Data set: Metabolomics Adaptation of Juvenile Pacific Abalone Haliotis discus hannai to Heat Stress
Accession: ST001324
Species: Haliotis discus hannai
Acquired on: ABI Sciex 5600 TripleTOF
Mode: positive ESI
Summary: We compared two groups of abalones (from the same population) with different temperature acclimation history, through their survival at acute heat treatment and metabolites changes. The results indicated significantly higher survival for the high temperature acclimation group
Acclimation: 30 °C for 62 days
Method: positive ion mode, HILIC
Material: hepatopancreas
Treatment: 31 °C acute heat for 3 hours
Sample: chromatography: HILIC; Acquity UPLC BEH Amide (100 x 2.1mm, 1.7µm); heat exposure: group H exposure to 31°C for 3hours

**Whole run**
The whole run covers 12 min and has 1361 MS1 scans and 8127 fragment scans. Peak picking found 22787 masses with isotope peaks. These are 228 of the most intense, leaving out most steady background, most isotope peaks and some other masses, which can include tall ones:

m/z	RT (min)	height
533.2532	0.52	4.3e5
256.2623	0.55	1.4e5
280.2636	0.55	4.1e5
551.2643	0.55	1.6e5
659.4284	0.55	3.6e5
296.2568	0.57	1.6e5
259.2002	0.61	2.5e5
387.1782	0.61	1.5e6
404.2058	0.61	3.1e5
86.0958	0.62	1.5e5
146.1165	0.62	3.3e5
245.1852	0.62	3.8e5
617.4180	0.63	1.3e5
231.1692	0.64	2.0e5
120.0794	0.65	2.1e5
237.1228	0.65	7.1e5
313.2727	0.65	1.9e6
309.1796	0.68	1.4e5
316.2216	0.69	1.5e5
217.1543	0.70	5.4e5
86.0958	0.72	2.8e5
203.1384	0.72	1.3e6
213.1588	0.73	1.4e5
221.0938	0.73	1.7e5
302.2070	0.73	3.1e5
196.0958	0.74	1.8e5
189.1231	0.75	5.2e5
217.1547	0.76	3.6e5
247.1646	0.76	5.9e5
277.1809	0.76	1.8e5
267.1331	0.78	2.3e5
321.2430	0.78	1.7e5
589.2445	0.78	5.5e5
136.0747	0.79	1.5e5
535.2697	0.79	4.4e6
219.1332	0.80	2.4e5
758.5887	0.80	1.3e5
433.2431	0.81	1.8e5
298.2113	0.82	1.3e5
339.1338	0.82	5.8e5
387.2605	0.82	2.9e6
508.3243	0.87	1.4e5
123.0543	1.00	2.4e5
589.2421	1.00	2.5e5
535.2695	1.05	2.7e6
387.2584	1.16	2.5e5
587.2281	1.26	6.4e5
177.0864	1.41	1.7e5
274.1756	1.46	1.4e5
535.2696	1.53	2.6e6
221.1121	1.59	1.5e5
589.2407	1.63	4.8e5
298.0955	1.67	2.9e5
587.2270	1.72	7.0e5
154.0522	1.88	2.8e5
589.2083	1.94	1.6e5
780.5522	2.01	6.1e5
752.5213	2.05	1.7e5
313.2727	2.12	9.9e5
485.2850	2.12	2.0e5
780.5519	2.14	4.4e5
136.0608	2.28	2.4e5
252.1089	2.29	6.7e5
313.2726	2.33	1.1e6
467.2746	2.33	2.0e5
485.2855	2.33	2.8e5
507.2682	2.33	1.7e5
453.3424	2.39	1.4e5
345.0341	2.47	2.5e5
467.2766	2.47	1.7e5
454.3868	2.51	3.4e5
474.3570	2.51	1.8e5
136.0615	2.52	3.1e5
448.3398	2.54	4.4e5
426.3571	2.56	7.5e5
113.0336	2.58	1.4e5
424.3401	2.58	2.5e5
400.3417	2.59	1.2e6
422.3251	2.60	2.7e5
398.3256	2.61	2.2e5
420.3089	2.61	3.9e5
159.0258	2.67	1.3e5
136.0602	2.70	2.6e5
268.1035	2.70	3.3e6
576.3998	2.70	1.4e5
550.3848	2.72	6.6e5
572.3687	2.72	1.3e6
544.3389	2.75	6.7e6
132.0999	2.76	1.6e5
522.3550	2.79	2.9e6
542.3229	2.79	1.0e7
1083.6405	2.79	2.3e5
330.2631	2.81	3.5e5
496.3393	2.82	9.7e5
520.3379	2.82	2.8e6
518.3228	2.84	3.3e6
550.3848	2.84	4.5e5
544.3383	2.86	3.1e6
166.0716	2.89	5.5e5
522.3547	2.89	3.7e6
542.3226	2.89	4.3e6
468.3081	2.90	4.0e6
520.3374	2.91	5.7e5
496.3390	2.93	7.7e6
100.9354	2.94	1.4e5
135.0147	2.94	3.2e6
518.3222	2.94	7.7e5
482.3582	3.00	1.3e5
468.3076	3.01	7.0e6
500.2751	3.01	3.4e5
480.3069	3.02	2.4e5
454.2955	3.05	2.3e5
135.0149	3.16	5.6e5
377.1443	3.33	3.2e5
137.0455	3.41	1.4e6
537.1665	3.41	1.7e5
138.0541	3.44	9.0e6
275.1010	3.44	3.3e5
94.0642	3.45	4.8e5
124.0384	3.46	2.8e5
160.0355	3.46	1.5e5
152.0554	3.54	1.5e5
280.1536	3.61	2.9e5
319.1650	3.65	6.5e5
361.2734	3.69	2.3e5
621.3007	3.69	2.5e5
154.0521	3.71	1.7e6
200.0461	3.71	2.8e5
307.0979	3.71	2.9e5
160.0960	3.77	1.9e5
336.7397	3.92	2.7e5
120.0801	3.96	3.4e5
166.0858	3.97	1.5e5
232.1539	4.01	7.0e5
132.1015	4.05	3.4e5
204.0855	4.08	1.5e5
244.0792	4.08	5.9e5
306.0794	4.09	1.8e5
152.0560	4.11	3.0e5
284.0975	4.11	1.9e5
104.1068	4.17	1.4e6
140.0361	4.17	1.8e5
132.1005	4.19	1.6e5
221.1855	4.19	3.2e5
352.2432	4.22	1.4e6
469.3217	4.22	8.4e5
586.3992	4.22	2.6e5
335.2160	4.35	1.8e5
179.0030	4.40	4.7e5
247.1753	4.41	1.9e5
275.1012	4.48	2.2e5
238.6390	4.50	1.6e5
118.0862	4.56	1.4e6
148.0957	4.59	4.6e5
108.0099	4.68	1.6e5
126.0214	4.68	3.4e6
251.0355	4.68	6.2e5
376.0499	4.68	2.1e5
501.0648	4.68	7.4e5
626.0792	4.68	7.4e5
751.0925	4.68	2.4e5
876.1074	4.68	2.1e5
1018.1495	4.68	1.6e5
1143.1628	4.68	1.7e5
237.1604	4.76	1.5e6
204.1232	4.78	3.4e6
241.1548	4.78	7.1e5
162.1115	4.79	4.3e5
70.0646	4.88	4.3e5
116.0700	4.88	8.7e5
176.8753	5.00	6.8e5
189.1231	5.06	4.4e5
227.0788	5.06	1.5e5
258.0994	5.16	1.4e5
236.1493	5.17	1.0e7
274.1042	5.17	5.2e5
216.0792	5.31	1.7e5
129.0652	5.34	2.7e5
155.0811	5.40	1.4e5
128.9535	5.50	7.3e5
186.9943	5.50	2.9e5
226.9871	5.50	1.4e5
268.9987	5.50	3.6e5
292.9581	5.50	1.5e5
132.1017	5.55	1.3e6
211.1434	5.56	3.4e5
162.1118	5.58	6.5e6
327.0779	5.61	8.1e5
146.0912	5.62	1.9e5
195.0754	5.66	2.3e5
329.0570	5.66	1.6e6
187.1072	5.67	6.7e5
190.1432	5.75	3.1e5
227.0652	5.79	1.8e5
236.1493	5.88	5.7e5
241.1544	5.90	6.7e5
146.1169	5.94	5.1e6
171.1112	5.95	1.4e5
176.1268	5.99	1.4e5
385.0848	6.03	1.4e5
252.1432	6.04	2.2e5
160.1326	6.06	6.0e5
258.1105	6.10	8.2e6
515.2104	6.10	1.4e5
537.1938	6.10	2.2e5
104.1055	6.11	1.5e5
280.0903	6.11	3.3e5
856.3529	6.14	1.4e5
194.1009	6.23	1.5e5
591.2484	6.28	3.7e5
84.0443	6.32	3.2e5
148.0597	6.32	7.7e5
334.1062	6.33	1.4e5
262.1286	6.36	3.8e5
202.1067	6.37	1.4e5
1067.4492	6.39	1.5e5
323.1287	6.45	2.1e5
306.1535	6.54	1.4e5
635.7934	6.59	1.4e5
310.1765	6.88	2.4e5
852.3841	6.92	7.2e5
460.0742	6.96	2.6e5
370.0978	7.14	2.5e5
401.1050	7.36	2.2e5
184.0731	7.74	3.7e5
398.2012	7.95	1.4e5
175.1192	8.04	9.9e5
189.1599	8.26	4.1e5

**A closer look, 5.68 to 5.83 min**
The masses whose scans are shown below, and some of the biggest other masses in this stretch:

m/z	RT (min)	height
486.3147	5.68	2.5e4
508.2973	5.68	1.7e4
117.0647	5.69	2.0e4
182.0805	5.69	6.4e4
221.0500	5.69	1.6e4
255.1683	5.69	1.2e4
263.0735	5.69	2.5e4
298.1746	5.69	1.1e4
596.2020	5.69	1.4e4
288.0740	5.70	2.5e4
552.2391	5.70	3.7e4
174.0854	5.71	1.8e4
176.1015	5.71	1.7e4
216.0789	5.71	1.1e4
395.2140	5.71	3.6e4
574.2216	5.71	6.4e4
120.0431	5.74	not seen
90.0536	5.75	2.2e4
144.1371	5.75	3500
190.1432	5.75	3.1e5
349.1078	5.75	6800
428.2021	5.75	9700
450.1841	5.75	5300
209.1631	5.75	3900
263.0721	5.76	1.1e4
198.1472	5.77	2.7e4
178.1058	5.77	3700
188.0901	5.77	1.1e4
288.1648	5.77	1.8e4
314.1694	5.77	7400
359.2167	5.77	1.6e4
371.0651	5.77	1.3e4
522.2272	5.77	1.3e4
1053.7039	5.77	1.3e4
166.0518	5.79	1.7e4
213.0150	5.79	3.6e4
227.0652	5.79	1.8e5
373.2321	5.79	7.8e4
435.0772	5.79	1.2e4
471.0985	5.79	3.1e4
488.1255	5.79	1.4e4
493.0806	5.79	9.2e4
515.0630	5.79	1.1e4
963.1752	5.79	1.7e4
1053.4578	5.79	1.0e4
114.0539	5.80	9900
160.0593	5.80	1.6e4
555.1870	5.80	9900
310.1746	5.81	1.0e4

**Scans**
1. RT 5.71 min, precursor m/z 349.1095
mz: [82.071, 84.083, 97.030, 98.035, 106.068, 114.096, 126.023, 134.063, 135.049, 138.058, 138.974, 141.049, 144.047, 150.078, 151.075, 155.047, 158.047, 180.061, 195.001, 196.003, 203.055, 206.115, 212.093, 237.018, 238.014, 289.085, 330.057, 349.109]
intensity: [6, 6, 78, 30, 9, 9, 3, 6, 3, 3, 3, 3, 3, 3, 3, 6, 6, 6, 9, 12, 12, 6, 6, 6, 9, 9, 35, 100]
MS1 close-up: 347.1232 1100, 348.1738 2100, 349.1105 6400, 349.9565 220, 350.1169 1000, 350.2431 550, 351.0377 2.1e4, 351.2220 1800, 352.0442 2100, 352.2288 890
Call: Mass differences fit C6H10O4 to 203.055. Low-mass fragments fit 84.083 C5H10N+.

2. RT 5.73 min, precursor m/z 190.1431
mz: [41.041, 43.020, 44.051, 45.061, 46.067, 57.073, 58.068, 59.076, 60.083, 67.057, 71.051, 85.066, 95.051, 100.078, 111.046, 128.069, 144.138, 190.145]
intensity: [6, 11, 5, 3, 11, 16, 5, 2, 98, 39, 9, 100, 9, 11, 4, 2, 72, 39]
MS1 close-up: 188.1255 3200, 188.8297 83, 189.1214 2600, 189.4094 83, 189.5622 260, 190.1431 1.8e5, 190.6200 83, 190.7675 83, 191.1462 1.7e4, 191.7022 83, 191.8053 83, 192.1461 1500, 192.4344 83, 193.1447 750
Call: C9H20NO3+; most likely C9H19NO3 as [M+H]+. No structure assigned.
Chance of each structure for C9H19NO3 [M+H]+:
  0.23 2-hydroxy-6-(trimethylazaniumyl)hexanoate, C[N+](C)(C)CCCCC(O)C(=O)[O-]
  0.77 other
Fragment ions:
  190.145 = precursor
  144.138 = C8H18NO+ loss of CH2O2
  95.051 = C6H7O+
  85.066 = C5H9O+
  71.051 = C4H7O+
  46.067 = C2H8N+
  44.051 = C2H6N+

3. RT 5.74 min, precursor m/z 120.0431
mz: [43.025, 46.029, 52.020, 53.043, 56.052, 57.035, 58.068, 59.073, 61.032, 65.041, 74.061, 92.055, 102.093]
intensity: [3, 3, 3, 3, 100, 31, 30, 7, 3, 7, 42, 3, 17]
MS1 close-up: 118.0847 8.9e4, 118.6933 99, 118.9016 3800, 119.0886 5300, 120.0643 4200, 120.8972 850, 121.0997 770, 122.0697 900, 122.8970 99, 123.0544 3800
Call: Best ion formula, uncertain: C7H6NO+. Possibly formed in the source. Some main peaks are unassigned, so the spectrum may be mixed.

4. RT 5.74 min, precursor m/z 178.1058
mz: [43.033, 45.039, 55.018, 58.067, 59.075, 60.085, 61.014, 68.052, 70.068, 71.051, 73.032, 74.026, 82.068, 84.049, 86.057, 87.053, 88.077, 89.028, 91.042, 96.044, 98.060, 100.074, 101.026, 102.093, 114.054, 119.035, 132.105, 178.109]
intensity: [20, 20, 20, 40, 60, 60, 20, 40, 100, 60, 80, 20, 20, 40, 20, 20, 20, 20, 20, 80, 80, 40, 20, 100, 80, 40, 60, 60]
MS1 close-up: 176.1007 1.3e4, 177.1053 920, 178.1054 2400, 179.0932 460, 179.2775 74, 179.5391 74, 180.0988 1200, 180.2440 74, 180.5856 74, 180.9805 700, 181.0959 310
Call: Best ion formula, uncertain: C7H16NO4+. Some main peaks are unassigned, so the spectrum may be mixed.

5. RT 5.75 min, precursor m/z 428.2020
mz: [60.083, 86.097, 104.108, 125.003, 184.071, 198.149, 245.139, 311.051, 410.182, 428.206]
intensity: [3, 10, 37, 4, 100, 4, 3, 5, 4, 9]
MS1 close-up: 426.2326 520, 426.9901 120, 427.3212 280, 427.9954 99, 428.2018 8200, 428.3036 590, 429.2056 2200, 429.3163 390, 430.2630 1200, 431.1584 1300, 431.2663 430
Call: Best ion formula, uncertain: C17H35NO9P+. This scan alone may not settle the call.

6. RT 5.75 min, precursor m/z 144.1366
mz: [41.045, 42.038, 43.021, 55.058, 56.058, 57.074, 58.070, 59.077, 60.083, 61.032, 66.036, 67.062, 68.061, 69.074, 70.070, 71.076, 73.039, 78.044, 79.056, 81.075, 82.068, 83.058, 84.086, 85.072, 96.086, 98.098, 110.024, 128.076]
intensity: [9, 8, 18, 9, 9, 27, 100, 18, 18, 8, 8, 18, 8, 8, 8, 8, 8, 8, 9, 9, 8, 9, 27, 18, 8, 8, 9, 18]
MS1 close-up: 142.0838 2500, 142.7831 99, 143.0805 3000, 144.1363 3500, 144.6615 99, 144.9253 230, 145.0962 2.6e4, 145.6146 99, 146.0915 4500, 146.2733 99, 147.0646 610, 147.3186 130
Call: Elutes with scan 2, which has this ion among its fragments, so it may be a piece broken off in the ion source. Without that clue: Composition C8H18NO+; not identified further. Possibly formed in the source. Some main peaks are unassigned, so the spectrum may be mixed.

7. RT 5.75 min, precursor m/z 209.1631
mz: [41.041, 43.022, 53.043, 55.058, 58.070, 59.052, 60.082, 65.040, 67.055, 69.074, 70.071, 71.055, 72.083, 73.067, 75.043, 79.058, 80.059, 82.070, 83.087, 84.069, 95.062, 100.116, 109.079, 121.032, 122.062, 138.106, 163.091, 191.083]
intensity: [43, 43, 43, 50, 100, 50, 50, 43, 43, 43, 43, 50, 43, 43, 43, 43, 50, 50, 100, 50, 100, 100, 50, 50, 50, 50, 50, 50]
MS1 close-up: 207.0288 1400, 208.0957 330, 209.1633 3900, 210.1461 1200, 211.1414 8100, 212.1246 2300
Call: Best ion formula, uncertain: C12H21N2O+. This spectrum alone may not be enough to confirm it. Some main peaks are unassigned, so the spectrum may be mixed.

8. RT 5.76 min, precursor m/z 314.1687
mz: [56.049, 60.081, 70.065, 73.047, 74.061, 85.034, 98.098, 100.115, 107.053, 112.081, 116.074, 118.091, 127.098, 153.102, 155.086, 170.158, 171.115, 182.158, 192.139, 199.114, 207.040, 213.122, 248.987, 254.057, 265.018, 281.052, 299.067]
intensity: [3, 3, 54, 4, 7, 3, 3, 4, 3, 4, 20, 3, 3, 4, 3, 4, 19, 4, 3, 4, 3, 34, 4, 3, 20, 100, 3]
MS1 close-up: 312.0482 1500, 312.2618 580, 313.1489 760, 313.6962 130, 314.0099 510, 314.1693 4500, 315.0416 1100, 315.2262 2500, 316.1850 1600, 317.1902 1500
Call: Low-mass fragments fit 74.061 C3H8NO+, 70.065 C4H8N+. Possible markers: 70.065 (proline immonium).

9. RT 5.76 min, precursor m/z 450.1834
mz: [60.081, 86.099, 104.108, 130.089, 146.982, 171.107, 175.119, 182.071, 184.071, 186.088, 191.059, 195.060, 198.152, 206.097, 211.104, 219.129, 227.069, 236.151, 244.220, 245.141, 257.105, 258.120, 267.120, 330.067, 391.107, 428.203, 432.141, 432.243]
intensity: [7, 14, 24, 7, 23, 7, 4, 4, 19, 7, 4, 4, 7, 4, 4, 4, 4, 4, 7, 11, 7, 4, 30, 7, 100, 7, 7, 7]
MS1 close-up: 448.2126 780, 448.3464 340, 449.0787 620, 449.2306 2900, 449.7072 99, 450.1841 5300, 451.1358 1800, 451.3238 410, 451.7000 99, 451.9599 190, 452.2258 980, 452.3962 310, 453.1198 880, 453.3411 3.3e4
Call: Best ion formula, uncertain: C17H34NNaO9P+. Another ion of the same compound would help confirm this.
Fragment ions:
  267.120 = C12H20NaO5+
  257.105 = C12H17O6+
  245.141 = C12H21O5+
  198.152 = C11H20NO2+
  146.982 = C2H5NaO4P+
  104.108 = C5H14NO+
  86.099 = C5H12N+
  60.081 = C3H10N+

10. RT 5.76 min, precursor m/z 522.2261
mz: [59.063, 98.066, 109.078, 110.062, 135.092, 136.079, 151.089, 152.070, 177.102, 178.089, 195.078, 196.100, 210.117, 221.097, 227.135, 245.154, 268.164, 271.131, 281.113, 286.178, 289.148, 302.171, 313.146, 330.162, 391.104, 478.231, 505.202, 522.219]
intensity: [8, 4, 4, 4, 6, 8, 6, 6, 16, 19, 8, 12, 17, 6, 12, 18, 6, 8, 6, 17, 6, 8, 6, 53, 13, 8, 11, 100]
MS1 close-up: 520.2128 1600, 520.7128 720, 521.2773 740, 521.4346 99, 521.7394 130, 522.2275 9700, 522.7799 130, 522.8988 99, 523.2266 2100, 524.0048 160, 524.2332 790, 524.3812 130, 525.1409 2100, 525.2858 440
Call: Low-mass fragments fit 110.062 C6H8NO+, 109.078 C6H9N2+.

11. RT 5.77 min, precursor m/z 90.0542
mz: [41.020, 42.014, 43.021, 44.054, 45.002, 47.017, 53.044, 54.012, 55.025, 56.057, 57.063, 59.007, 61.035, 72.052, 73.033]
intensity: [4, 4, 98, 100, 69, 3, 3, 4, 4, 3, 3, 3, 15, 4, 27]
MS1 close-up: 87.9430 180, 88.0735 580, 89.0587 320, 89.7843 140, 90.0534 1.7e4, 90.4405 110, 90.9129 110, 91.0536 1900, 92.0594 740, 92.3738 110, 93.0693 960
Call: Composition C3H8NO2+; not identified further. Some main peaks are unassigned, so the spectrum may be mixed.

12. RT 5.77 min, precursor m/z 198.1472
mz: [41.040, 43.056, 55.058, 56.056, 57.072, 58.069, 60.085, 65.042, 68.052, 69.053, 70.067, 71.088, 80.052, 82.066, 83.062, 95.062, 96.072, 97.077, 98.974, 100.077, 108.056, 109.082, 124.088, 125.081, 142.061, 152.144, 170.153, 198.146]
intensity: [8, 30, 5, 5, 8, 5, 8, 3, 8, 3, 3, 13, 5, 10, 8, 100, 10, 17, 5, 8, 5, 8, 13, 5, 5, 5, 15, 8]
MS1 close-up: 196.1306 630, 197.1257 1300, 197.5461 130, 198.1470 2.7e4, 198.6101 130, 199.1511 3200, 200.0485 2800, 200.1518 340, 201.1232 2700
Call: Best ion formula, uncertain: C11H20NO2+. Another ion of the same compound would help confirm this. Some main peaks are unassigned, so the spectrum may be mixed.

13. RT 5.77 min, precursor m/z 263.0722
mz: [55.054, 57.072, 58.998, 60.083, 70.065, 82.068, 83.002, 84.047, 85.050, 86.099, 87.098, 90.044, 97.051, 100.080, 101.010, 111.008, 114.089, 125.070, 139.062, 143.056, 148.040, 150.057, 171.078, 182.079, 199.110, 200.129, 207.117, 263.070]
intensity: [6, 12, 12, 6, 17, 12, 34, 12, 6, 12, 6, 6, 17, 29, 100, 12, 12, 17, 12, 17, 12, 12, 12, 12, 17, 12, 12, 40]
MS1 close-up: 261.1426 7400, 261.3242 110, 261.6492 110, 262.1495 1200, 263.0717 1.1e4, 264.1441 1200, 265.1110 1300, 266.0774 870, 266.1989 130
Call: Low-mass fragments fit 86.099 C5H12N+, 70.065 C4H8N+, 55.054 C4H7+. Possible markers: 70.065 (proline immonium).

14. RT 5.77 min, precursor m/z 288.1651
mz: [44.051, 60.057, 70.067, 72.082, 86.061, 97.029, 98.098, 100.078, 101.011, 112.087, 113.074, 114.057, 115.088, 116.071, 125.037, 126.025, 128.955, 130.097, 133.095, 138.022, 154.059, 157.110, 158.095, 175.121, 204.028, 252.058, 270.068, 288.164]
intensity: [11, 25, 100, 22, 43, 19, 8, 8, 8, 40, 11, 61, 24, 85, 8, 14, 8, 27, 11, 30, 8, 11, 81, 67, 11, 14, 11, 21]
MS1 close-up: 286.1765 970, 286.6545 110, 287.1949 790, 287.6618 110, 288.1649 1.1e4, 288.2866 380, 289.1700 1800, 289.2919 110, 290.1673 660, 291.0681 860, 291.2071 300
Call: C11H22N5O4+; most likely C11H21N5O4 as [M+H]+. No structure assigned. Class: Carboxylic acids and derivatives.
Fragment ions:
  175.121 = C6H15N4O2+
  158.095 = C6H12N3O2+
  157.110 = C6H13N4O+
  130.097 = C5H12N3O+
  116.071 = C5H10NO2+
  115.088 = C5H11N2O+
  112.087 = C5H10N3+
  98.098 = C6H12N+
  97.029 = C5H5O2+
  86.061 = C4H8NO+
  72.082 = C4H10N+
  70.067 = C4H8N+
  44.051 = C2H6N+

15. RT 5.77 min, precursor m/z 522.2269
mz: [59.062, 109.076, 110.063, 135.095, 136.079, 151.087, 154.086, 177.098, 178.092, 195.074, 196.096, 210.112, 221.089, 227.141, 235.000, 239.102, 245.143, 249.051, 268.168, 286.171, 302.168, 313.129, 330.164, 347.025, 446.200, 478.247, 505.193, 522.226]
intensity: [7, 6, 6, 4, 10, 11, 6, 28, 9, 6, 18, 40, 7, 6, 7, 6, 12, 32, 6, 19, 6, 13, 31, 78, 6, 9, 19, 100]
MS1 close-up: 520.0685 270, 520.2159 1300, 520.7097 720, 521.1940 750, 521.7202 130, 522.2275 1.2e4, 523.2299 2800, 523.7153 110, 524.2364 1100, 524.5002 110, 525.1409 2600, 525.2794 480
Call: Mass differences fit CO2 to 478.247. Low-mass fragments fit 59.062 C2H7N2+.

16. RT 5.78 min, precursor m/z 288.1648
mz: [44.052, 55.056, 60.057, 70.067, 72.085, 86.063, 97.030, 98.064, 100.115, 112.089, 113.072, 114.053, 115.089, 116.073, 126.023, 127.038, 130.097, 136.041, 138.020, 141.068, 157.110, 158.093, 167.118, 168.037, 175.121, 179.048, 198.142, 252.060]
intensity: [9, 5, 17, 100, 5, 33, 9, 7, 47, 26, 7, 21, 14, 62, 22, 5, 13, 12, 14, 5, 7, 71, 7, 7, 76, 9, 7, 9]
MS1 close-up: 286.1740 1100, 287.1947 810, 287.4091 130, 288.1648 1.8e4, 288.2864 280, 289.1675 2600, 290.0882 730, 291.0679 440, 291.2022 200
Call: C11H22N5O4+; most likely C11H21N5O4 as [M+H]+. No structure assigned.
Fragment ions:
  175.121 = C6H15N4O2+
  158.093 = C6H12N3O2+
  157.110 = C6H13N4O+
  141.068 = C6H9N2O2+
  138.020 = C6H4NO3+
  136.041 = C7H6NO2+
  116.073 = C5H10NO2+
  113.072 = C5H9N2O+
  97.030 = C5H5O2+
  70.067 = C4H8N+

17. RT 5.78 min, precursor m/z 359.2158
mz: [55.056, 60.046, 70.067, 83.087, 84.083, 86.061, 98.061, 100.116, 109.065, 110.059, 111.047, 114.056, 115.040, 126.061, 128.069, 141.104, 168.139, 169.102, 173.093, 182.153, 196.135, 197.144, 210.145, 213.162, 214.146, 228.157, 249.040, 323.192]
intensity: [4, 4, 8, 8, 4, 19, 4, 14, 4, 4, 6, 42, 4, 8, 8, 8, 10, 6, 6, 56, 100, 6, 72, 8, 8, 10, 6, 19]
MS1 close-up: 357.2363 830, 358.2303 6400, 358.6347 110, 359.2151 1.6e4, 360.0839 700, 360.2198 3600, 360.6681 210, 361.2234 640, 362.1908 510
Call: C17H31N2O6+; most likely C17H30N2O6 as [M+H]+. No structure assigned. This scan alone may not settle the call.
Chance of each structure for C17H30N2O6 [M+H]+:
  0.13 O=C(O)CCCCCNC(=O)CCCCC(=O)NCCCCC(=O)O (in silico)
  0.87 other
Fragment ions:
  214.146 = C11H20NO3+
  213.162 = C11H21N2O2+
  196.135 = C11H18NO2+
  173.093 = C7H13N2O3+
  169.102 = C13H13+
  168.139 = C10H18NO+
  141.104 = C7H13N2O+
  115.040 = C5H7O3+
  114.056 = C5H8NO2+
  109.065 = C7H9O+
  98.061 = C5H8NO+
  86.061 = C4H8NO+
  84.083 = C5H10N+
  83.087 = C6H11+
  70.067 = C4H8N+
  60.046 = C2H6NO+

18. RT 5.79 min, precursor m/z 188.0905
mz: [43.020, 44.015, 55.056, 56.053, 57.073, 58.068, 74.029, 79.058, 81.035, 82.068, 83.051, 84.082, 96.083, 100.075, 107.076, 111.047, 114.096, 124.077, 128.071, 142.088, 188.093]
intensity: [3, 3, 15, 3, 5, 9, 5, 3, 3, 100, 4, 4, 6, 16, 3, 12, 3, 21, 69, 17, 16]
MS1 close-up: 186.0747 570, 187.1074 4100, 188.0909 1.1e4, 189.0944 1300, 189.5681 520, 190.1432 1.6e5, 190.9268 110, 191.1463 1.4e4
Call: Best ion formula, uncertain: C8H14NO4+. This spectrum alone may not be enough to confirm it.

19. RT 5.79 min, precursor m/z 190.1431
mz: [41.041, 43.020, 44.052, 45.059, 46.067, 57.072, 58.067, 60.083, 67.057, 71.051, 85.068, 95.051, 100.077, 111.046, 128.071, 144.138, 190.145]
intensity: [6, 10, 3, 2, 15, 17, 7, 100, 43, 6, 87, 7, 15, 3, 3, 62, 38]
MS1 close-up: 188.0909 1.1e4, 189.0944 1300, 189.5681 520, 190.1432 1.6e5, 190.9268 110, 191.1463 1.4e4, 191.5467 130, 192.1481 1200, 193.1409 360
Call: C9H20NO3+; most likely C9H19NO3 as [M+H]+. No structure assigned. Some main peaks are unassigned, so the spectrum may be mixed.

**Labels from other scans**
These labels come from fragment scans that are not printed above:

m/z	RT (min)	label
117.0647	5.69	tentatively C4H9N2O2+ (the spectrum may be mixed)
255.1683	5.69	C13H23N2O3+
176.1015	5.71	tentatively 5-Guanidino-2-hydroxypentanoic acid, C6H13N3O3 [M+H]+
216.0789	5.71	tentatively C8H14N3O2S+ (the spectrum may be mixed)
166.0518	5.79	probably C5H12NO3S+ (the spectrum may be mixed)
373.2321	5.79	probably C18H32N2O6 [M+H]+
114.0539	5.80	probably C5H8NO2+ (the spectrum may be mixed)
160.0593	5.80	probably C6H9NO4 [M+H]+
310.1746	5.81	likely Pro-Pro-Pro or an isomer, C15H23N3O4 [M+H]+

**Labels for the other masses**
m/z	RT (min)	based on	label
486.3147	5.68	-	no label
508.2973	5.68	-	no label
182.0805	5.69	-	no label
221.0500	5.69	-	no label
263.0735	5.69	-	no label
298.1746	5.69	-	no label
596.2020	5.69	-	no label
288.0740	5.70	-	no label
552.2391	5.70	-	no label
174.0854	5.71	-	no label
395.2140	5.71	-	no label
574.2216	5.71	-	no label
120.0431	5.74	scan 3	tentatively C7H6NO+ (the spectrum may be mixed) (not in the survey scan, so doubtful)
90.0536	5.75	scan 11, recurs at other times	probably C3H8NO2+ (the spectrum may be mixed) (perhaps background, or a peak's tail)
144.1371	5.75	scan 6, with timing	C8H18NO+, probably an in-source fragment of the molecule that gives 190.1432 (C9H19NO3)
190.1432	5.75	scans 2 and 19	probably C9H19NO3 [M+H]+
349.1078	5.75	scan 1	no label
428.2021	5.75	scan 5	tentatively C17H35NO9P+
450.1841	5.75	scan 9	tentatively C17H34NNaO9P+
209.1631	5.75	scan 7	tentatively C12H21N2O+ (the spectrum may be mixed)
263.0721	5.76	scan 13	no label
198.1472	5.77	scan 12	tentatively C11H20NO2+ (the spectrum may be mixed)
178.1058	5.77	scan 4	tentatively C7H16NO4+ (the spectrum may be mixed)
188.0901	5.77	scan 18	tentatively C8H14NO4+
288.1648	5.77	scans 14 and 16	probably C11H21N5O4 [M+H]+
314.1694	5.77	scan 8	no label
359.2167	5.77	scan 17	probably C17H30N2O6 [M+H]+
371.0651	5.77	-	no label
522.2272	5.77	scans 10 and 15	no label
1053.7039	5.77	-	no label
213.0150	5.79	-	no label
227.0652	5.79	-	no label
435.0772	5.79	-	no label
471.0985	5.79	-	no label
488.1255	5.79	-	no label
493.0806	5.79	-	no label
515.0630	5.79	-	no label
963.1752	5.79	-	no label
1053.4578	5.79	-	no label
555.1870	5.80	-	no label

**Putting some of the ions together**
- At 5.75 min, 2 masses probably come from one molecule, C9H19NO3: 190.1432 [M+H]+ and 144.1371 fragment.